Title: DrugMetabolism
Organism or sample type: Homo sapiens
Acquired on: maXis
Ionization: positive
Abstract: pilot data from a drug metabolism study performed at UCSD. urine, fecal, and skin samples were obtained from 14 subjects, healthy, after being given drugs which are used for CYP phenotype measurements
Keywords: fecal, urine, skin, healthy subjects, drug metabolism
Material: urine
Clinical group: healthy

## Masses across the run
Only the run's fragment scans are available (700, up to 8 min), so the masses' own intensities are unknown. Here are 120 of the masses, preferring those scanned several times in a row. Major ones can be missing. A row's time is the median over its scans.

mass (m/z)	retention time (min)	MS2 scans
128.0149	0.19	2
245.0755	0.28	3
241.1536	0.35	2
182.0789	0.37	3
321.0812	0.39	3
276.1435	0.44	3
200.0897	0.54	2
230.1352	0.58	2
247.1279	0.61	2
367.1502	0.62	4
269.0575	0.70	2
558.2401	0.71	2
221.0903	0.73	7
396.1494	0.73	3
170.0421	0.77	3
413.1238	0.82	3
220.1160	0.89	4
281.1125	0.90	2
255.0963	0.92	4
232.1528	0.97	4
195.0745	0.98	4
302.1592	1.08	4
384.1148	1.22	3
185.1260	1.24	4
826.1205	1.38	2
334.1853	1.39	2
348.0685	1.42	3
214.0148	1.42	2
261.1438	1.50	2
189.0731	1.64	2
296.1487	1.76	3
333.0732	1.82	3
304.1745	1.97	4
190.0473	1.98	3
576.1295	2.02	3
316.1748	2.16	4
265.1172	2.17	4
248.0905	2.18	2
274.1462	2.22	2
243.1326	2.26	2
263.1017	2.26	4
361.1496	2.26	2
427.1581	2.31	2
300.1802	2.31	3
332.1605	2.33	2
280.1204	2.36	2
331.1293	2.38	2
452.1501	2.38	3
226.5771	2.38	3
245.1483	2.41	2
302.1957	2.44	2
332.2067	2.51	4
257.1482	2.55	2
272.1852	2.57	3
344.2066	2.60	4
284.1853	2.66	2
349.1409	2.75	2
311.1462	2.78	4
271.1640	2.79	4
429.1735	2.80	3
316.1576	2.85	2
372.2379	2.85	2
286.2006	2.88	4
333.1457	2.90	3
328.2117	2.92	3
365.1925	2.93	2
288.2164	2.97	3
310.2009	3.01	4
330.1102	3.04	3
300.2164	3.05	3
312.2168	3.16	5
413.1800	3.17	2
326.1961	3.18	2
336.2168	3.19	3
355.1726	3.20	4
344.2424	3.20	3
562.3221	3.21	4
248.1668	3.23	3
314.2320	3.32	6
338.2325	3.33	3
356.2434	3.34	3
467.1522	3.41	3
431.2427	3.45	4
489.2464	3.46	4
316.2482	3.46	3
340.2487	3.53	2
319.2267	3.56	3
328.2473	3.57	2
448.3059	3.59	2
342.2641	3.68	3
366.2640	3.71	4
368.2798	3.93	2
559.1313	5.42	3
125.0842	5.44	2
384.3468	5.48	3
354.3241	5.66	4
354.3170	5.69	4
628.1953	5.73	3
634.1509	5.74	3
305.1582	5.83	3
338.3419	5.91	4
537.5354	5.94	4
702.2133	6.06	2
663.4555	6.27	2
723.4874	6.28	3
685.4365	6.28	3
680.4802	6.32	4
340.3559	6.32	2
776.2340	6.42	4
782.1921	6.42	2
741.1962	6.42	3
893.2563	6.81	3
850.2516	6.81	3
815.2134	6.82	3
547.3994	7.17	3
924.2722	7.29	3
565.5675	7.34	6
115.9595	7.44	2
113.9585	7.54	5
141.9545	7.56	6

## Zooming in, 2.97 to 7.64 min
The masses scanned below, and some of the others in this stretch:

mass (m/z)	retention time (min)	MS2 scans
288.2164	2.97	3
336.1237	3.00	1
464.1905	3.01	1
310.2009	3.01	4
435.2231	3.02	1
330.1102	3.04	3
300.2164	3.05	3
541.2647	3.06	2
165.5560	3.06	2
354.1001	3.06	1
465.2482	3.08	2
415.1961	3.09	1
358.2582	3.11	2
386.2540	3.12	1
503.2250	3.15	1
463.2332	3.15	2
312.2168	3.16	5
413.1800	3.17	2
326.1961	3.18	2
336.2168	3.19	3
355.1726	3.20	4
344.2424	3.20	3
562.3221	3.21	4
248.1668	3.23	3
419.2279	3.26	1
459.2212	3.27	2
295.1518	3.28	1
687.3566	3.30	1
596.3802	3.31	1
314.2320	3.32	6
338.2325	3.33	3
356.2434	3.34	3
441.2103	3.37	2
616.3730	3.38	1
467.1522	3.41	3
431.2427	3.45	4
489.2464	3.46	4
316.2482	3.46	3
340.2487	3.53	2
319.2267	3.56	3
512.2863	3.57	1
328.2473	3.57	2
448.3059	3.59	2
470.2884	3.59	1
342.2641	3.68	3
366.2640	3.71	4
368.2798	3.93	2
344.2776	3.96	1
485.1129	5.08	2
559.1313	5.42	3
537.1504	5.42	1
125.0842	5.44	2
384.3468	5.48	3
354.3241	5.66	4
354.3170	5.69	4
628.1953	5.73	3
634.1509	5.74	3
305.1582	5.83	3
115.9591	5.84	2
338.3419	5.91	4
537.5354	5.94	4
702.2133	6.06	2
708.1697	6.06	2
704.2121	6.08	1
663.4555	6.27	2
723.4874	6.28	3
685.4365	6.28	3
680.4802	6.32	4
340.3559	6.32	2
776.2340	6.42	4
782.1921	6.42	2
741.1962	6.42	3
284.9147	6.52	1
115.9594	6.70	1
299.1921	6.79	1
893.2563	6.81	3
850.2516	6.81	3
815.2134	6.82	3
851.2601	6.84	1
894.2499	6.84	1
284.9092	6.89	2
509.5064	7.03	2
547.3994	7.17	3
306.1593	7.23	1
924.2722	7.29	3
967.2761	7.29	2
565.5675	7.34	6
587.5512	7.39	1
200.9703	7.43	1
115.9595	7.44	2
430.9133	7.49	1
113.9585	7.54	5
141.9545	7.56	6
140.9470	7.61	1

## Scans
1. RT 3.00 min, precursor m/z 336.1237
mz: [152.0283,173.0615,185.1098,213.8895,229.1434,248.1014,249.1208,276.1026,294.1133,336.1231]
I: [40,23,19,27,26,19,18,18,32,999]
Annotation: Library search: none. No confident formula. Neutral losses: C2H2O to 294.1133, C2H4O2 to 276.1026.

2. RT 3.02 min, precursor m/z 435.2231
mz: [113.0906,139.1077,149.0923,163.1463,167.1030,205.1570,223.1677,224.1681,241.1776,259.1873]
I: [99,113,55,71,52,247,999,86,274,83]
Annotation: Likely formula C20H34O10 ([M+H]+, ion C20H35O10+). Estimated probability 0.82.
Fragment ions: 163.1463 C12H19+; 205.1570 C14H21O+; 223.1677 C14H23O2+; 241.1776 C14H25O3+; 259.1873 C14H27O4+

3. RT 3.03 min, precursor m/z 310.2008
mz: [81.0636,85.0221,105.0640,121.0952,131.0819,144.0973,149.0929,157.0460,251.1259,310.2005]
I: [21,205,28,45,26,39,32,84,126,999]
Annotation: Ion formula C17H28NO4+; adduct and structure open.

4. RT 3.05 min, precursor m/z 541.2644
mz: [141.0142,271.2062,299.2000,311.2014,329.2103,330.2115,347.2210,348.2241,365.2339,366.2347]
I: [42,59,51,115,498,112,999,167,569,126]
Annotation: Tentatively CC12CCC(OC3OC(C(=O)O)C(O)C(O)C3O)CC1CCC1C2C(=O)CC2(C)C1CCC2(O)C(=O)CO or a related isomer (C27H40O11, [M+H]+). Estimated probability 0.50.
Fragment ions: 271.2062 C19H27O+; 299.2000 C20H27O2+; 311.2014 C21H27O2+; 329.2103 C21H29O3+; 347.2210 C21H31O4+; 365.2339 C21H33O5+
Candidates for C27H40O11 [M+H]+, with the chance of each: 0.39 CC12CCC(OC3OC(C(=O)O)C(O)C(O)C3O)CC1CCC1C2C(=O)CC2(C)C1CCC2(O)C(=O)CO; 0.25 CC12CCC(O)CC1CCC1C2C(=O)CC2(C)C1CCC2(O)C(=O)COC1OC(C(=O)O)C(O)C(O)C1O; 0.36 something else

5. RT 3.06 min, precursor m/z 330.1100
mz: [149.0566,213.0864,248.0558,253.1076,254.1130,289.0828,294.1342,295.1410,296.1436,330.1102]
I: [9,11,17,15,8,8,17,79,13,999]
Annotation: Ion formula probably C16H17ClN5O+. Estimated probability 0.63.
Fragment ions: 149.0566 C4H10ClN4+; 248.0558 C12H11ClN3O+ loss of C4H6N2; 253.1076 C14H13N4O+ loss of C2H4ClN; 289.0828 C14H14ClN4O+ loss of C2H3N; 294.1342 C16H16N5O+ loss of HCl; 330.1102 C16H17ClN5O+ (precursor)

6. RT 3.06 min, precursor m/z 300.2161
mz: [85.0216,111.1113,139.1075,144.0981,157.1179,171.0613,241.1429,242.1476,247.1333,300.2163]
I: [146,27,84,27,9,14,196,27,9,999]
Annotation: Ion formula probably C16H30NO4+. A better scan would help confirm this.

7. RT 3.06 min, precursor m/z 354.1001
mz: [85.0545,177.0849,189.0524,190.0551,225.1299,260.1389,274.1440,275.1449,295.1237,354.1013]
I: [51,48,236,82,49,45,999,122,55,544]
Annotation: Likely formula C16H19NO6S ([M+H]+, ion C16H20NO6S+). A better scan would help confirm this. Estimated probability 0.91.
Fragment ions: 189.0524 C11H9O3+; 274.1440 C16H20NO3+ loss of SO3; 354.1013 C16H20NO6S+ (precursor)
Candidates for C16H19NO6S [M+H]+, with the chance of each: 0.07 O=C(C=CC=Cc1ccc(OS(=O)(=O)O)c(O)c1)N1CCCCC1 (in silico); 0.07 O=C(C=CC=Cc1ccc(O)c(OS(=O)(=O)O)c1)N1CCCCC1 (in silico); 0.86 something else

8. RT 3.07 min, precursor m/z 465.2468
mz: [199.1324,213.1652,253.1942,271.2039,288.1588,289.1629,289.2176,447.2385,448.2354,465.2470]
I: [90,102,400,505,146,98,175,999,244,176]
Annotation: Ion formula probably C25H37O8+. Estimated probability 0.84.
Fragment ions: 199.1324 C11H19O3+; 253.1942 C19H25+; 271.2039 C19H27O+; 289.1629 C14H25O6+; 289.2176 C19H29O2+; 447.2385 C25H35O7+ loss of H2O; 465.2470 C25H37O8+ (precursor)

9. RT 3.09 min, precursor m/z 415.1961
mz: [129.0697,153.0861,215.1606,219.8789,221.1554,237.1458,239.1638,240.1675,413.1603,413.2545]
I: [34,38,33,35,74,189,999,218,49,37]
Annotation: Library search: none. Ranked ion formulas (unconfirmed): C21H27N4O5+, score 0.33. Neutral losses: C6H8O6 to 239.1638.

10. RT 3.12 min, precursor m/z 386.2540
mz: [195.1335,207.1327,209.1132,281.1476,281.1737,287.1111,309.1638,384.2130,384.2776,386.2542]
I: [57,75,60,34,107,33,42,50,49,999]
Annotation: Ion formula probably C20H36NO6+. This ion alone may not settle the call.

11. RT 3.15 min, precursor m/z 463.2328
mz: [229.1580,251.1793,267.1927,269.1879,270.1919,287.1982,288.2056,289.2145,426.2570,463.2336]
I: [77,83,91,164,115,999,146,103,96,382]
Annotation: Ion formula probably C25H35O8+. A better scan would help confirm this. Estimated probability 0.81.
Fragment ions: 229.1580 C16H21O+; 251.1793 C19H23+; 267.1927 C16H27O3+; 269.1879 C19H25O+; 287.1982 C19H27O2+; 289.2145 C19H29O2+; 463.2336 C25H35O8+ (precursor)
Candidates for C25H34O8 [M+H]+, with the chance of each: 0.05 6-dehydrotestosterone 17-glucosiduronic acid, CC12CCC(=O)C=C1C=CC1C2CCC2(C)C(OC3OC(C(=O)O)C(O)C(O)C3O)CCC12; 0.05 CC12CCC3C(CC=C4C=C(OC5OC(C(=O)O)C(O)C(O)C5O)CCC43C)C1CCC2=O; 0.90 something else

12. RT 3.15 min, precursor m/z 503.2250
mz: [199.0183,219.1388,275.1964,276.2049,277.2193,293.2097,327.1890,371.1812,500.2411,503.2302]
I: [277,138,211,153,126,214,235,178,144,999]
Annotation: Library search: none. No confident formula. Neutral losses: C5H8O4 to 371.1812, C6H8O6 to 327.1890.

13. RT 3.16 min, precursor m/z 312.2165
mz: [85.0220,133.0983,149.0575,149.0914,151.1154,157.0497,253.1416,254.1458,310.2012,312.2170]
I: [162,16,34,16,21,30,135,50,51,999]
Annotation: Ion formula probably C17H30NO4+. A better scan would help confirm this.

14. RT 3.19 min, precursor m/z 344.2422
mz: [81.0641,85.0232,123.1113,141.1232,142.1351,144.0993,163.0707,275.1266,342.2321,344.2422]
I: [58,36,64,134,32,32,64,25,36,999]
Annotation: Ion formula probably C18H34NO5+. This ion alone may not settle the call.

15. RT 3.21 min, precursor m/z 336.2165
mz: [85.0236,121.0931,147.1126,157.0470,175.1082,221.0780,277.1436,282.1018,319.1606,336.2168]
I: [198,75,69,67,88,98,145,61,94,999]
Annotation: Ion formula C19H30NO4+; adduct and structure open. A better scan would help confirm this.

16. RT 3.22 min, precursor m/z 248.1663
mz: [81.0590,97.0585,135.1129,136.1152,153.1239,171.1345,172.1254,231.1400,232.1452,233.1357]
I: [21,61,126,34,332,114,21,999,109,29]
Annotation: Ion formula probably C12H26NO2S+. This ion alone may not settle the call. Estimated probability 0.60.
Fragment ions: 231.1400 C12H23O2S+ loss of NH3

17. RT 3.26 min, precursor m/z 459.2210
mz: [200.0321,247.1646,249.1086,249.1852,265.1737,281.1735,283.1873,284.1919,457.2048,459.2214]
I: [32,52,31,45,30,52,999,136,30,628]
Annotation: Likely formula C20H36O10 ([M+Na]+, ion C20H36NaO10+). A better scan would help confirm this. Estimated probability 0.90.
Fragment ions: 247.1646 C14H24NaO2+; 249.1852 C16H25O2+; 283.1873 C14H28NaO4+; 459.2214 C20H36NaO10+ (precursor)

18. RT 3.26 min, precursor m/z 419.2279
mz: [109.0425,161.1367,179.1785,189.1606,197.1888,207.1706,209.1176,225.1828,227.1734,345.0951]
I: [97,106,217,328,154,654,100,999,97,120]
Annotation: Ion formula probably C20H35O9+.
Fragment ions: 179.1785 C13H23+; 197.1888 C13H25O+; 209.1176 C12H17O3+; 225.1828 C14H25O2+

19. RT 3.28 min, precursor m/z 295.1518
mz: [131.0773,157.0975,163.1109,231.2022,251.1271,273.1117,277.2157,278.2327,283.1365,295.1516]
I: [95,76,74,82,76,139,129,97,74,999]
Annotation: Ion formula C14H24NaO5+; adduct and structure open. This ion alone may not settle the call.

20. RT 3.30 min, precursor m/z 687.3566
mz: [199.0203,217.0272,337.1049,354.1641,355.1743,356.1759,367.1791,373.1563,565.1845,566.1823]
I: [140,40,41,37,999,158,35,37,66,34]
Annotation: Ion formula probably C32H56NaO14+. A better scan would help confirm this. Estimated probability 0.84.
Fragment ions: 199.0203 C6H8NaO6+

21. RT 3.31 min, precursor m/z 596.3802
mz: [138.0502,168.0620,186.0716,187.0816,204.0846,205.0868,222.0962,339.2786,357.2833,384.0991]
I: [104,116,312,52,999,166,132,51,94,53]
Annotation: Likely formula C32H53NO9 ([M+H]+, ion C32H54NO9+). Estimated probability 0.92. Class: Steroids and steroid derivatives.
Fragment ions: 204.0846 C8H14NO5+; 222.0962 C8H16NO6+
Candidates for C32H53NO9 [M+H]+, with the chance of each: 0.17 CC(=O)NC1C(OC2CC3C4CCC(C(C)CCC(=O)O)C4(C)CCC3C3(C)CCC(O)CC23)OC(CO)C(O)C1O; 0.17 CC(=O)NC1C(OC2CCC3(C)C(CCC4C3CC(O)C3(C)C(C(C)CCC(=O)O)CCC43)C2)OC(CO)C(O)C1O; 0.10 CC(=O)NC1C(OC2CCC3(C)C(C2)CC(O)C2C3CCC3(C)C(C(C)CCC(=O)O)CCC23)OC(CO)C(O)C1O; 0.08 CC(=O)NC1C(OC2CCC3(C)C(C2)C(O)CC2C4CCC(C(C)CCC(=O)O)C4(C)CCC23)OC(CO)C(O)C1O; 0.07 CC(=O)NC1C(OC2CC3CC(O)CCC3(C)C3CCC4(C)C(C(C)CCC(=O)O)CCC4C23)OC(CO)C(O)C1O; 0.41 something else

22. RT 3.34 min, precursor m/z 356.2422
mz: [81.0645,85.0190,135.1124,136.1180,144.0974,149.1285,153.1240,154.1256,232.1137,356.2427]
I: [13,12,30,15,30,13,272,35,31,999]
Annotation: Ion formula probably C19H34NO5+. This ion alone may not settle the call.

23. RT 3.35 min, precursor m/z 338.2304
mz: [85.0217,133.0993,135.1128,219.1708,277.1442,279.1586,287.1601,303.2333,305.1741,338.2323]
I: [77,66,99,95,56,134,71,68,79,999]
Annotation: Ion formula probably C19H32NO4+. A better scan would help confirm this.

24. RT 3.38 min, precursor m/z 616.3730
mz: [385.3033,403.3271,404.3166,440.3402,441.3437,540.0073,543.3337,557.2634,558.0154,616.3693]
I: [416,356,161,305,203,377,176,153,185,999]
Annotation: Ion formula probably C32H55O11+. The selected precursor is its M+1 isotope peak.

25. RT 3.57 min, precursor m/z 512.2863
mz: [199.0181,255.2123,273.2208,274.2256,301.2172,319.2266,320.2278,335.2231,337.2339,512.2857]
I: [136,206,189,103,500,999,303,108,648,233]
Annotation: Ion formula probably C26H42NO9+. This ion alone may not settle the call. Estimated probability 0.68.
Fragment ions: 255.2123 C19H27+; 273.2208 C19H29O+; 301.2172 C20H29O2+; 319.2266 C20H31O3+; 337.2339 C20H33O4+; 512.2857 C26H42NO9+ (precursor)

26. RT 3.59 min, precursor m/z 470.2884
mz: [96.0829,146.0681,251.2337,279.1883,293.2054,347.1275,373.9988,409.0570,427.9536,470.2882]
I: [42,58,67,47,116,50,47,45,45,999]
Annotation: Ion formula C26H41NNaO5+; adduct and structure open. This ion alone may not settle the call.

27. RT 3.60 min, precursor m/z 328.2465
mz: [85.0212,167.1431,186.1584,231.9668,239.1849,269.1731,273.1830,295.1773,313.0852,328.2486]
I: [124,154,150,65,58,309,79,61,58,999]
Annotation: Ion formula C18H34NO4+; adduct and structure open. A better scan would help confirm this.

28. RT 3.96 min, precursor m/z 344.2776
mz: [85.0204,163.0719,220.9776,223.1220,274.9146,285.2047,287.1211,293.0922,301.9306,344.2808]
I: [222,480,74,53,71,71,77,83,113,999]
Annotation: Ion formula probably C19H38NO4+. A better scan would help confirm this.

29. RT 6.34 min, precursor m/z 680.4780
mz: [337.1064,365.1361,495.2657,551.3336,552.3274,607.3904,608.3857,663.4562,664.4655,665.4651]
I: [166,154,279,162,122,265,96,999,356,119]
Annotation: [M+NH4]+ of C42H63O4P; best candidate, uncertain: Tris(2,4-di-tert-butylphenyl)phosphate, CC(C)(C)c1ccc(OP(=O)(Oc2ccc(C(C)(C)C)cc2C(C)(C)C)Oc2ccc(C(C)(C)C)cc2C(C)(C)C)c(C(C)(C)C)c1. Estimated probability 0.61.
Fragment ions: 495.2657 C30H40O4P+; 607.3904 C38H56O4P+ loss of C4H11N; 608.3857 C37H55NO4P+ loss of C5H12; 663.4562 C42H64O4P+ loss of NH3
Candidates for C42H63O4P [M+NH4]+, with the chance of each: 0.61 Tris(2,4-di-tert-butylphenyl)phosphate, CC(C)(C)c1ccc(OP(=O)(Oc2ccc(C(C)(C)C)cc2C(C)(C)C)Oc2ccc(C(C)(C)C)cc2C(C)(C)C)c(C(C)(C)C)c1; 0.39 something else

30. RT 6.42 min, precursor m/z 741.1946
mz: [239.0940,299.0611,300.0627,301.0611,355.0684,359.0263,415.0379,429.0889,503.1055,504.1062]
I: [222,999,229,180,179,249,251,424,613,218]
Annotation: Reads as siloxane background ion. A better scan would help confirm this. Estimated probability 0.92.

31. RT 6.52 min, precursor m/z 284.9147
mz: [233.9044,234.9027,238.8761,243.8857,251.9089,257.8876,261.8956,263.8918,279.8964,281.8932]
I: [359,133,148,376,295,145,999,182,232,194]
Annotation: Reads as inorganic or metal-containing ion. A better scan would help confirm this. Estimated probability 0.76.

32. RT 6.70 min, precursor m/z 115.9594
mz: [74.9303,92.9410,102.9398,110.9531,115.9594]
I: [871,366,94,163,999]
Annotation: Reads as inorganic or metal-containing ion. Estimated probability 0.80.

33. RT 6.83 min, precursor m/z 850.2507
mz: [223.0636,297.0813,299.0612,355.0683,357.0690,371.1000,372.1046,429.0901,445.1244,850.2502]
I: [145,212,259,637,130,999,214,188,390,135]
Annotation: Reads as siloxane background ion. A better scan would help confirm this. Estimated probability 0.93.

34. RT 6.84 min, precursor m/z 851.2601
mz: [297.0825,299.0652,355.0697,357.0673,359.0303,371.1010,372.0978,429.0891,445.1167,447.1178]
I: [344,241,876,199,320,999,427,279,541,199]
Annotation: Reads as siloxane background ion. Estimated probability 0.95.

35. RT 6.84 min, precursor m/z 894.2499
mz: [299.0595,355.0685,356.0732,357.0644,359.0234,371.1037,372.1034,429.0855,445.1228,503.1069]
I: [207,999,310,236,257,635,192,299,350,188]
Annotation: Reads as siloxane background ion. A better scan would help confirm this. Estimated probability 0.92.

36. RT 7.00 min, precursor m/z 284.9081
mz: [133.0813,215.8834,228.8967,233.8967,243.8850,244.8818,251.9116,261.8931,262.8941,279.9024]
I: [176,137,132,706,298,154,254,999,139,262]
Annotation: Reads as inorganic or metal-containing ion. Estimated probability 0.80.

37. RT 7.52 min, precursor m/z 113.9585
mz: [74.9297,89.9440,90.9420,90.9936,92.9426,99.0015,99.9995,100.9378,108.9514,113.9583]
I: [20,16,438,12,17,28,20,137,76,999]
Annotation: Reads as inorganic or metal-containing ion. A better scan would help confirm this. Estimated probability 0.65.

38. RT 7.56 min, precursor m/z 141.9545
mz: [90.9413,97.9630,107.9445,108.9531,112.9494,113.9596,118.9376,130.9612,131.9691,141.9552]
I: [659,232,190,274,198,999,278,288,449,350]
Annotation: Reads as inorganic or metal-containing ion. Estimated probability 0.80.

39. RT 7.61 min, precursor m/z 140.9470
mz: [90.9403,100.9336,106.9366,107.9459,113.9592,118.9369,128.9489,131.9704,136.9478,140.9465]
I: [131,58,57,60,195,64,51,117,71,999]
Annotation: Reads as inorganic or metal-containing ion. A better scan would help confirm this. Estimated probability 0.78.

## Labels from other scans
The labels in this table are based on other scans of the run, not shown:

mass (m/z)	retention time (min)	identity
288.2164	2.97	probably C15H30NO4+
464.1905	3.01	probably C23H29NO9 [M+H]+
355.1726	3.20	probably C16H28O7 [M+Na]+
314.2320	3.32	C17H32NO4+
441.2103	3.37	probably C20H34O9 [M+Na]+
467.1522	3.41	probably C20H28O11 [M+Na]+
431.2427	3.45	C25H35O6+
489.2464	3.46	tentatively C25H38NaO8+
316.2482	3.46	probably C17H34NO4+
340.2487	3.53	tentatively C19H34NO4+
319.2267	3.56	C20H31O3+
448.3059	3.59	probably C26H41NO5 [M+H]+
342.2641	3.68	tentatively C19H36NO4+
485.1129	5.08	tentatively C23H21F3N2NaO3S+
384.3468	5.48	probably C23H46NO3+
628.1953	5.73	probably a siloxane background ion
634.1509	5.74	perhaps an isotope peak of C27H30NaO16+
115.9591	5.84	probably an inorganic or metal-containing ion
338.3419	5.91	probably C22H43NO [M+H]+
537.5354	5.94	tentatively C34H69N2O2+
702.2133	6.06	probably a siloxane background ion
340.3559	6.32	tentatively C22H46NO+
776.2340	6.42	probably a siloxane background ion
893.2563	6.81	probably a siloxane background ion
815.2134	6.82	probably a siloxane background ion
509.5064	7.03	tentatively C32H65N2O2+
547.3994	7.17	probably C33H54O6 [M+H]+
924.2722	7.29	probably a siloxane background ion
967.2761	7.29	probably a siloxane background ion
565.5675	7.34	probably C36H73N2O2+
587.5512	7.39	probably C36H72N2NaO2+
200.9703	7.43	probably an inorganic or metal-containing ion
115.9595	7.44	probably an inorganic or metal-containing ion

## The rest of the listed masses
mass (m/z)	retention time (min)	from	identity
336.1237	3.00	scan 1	unlabelled
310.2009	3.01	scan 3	probably C17H28NO4+
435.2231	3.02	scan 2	probably C20H34O10 [M+H]+
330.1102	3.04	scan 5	tentatively C16H17ClN5O+
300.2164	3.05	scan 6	tentatively C16H30NO4+
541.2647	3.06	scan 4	tentatively CC12CCC(OC3OC(C(=O)O)C(O)C(O)C3O)CC1CCC1C2C(=O)CC2(C)C1CCC2(O)C(=O)CO or an isomer, C27H40O11 [M+H]+
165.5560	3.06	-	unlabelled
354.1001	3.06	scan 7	probably C16H19NO6S [M+H]+
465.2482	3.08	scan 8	tentatively C25H37O8+
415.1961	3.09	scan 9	unlabelled
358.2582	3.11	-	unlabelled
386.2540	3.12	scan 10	tentatively C20H36NO6+
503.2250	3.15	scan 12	unlabelled
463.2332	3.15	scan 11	tentatively C25H35O8+
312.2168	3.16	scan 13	tentatively C17H30NO4+
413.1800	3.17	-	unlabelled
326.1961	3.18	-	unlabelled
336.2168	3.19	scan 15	probably C19H30NO4+
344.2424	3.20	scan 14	tentatively C18H34NO5+
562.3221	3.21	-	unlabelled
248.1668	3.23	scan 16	tentatively C12H26NO2S+
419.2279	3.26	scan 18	tentatively C20H35O9+
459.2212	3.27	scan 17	probably C20H36O10 [M+Na]+
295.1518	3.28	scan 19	probably C14H24NaO5+
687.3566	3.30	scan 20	tentatively C32H56NaO14+
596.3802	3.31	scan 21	probably C32H53NO9 [M+H]+
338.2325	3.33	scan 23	tentatively C19H32NO4+
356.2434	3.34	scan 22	tentatively C19H34NO5+
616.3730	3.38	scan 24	perhaps an isotope peak of C32H55O11+
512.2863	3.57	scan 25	tentatively C26H42NO9+
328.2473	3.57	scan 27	probably C18H34NO4+
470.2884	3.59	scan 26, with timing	probably [M+Na]+ of the molecule that gives 448.3059 (C26H41NO5)
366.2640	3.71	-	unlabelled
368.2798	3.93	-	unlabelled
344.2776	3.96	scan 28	tentatively C19H38NO4+
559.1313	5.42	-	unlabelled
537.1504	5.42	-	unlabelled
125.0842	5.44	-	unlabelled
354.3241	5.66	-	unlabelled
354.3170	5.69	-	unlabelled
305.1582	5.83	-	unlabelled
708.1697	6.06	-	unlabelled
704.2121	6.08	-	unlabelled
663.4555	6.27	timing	probably [M+H]+ of the molecule that gives 680.4802 (tentatively Tris(2,4-di-tert-butylphenyl)phosphate), usually a lab contaminant
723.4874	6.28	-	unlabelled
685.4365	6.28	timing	probably [M+Na]+ of the molecule that gives 680.4802 (tentatively Tris(2,4-di-tert-butylphenyl)phosphate), usually a lab contaminant
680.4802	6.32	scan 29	tentatively Tris(2,4-di-tert-butylphenyl)phosphate, C42H63O4P [M+NH4]+, usually a lab contaminant
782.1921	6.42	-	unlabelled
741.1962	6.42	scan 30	probably a siloxane background ion
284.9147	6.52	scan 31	probably an inorganic or metal-containing ion
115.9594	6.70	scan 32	probably an inorganic or metal-containing ion
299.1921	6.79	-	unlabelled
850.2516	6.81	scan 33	probably a siloxane background ion
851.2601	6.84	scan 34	probably a siloxane background ion
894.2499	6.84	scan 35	probably a siloxane background ion
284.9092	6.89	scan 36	probably an inorganic or metal-containing ion
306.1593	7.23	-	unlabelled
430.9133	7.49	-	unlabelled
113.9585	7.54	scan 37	probably an inorganic or metal-containing ion
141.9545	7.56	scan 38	probably an inorganic or metal-containing ion
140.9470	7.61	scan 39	probably an inorganic or metal-containing ion

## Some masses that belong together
- At 3.59 min, 2 masses probably come from one molecule, C26H41NO5: 448.3059 [M+H]+ and 470.2884 [M+Na]+.
- At 6.32 min, 3 masses probably come from one molecule, tentatively Tris(2,4-di-tert-butylphenyl)phosphate (C42H63O4P), usually a lab contaminant: 680.4802 [M+NH4]+, 663.4555 [M+H]+ and 685.4365 [M+Na]+.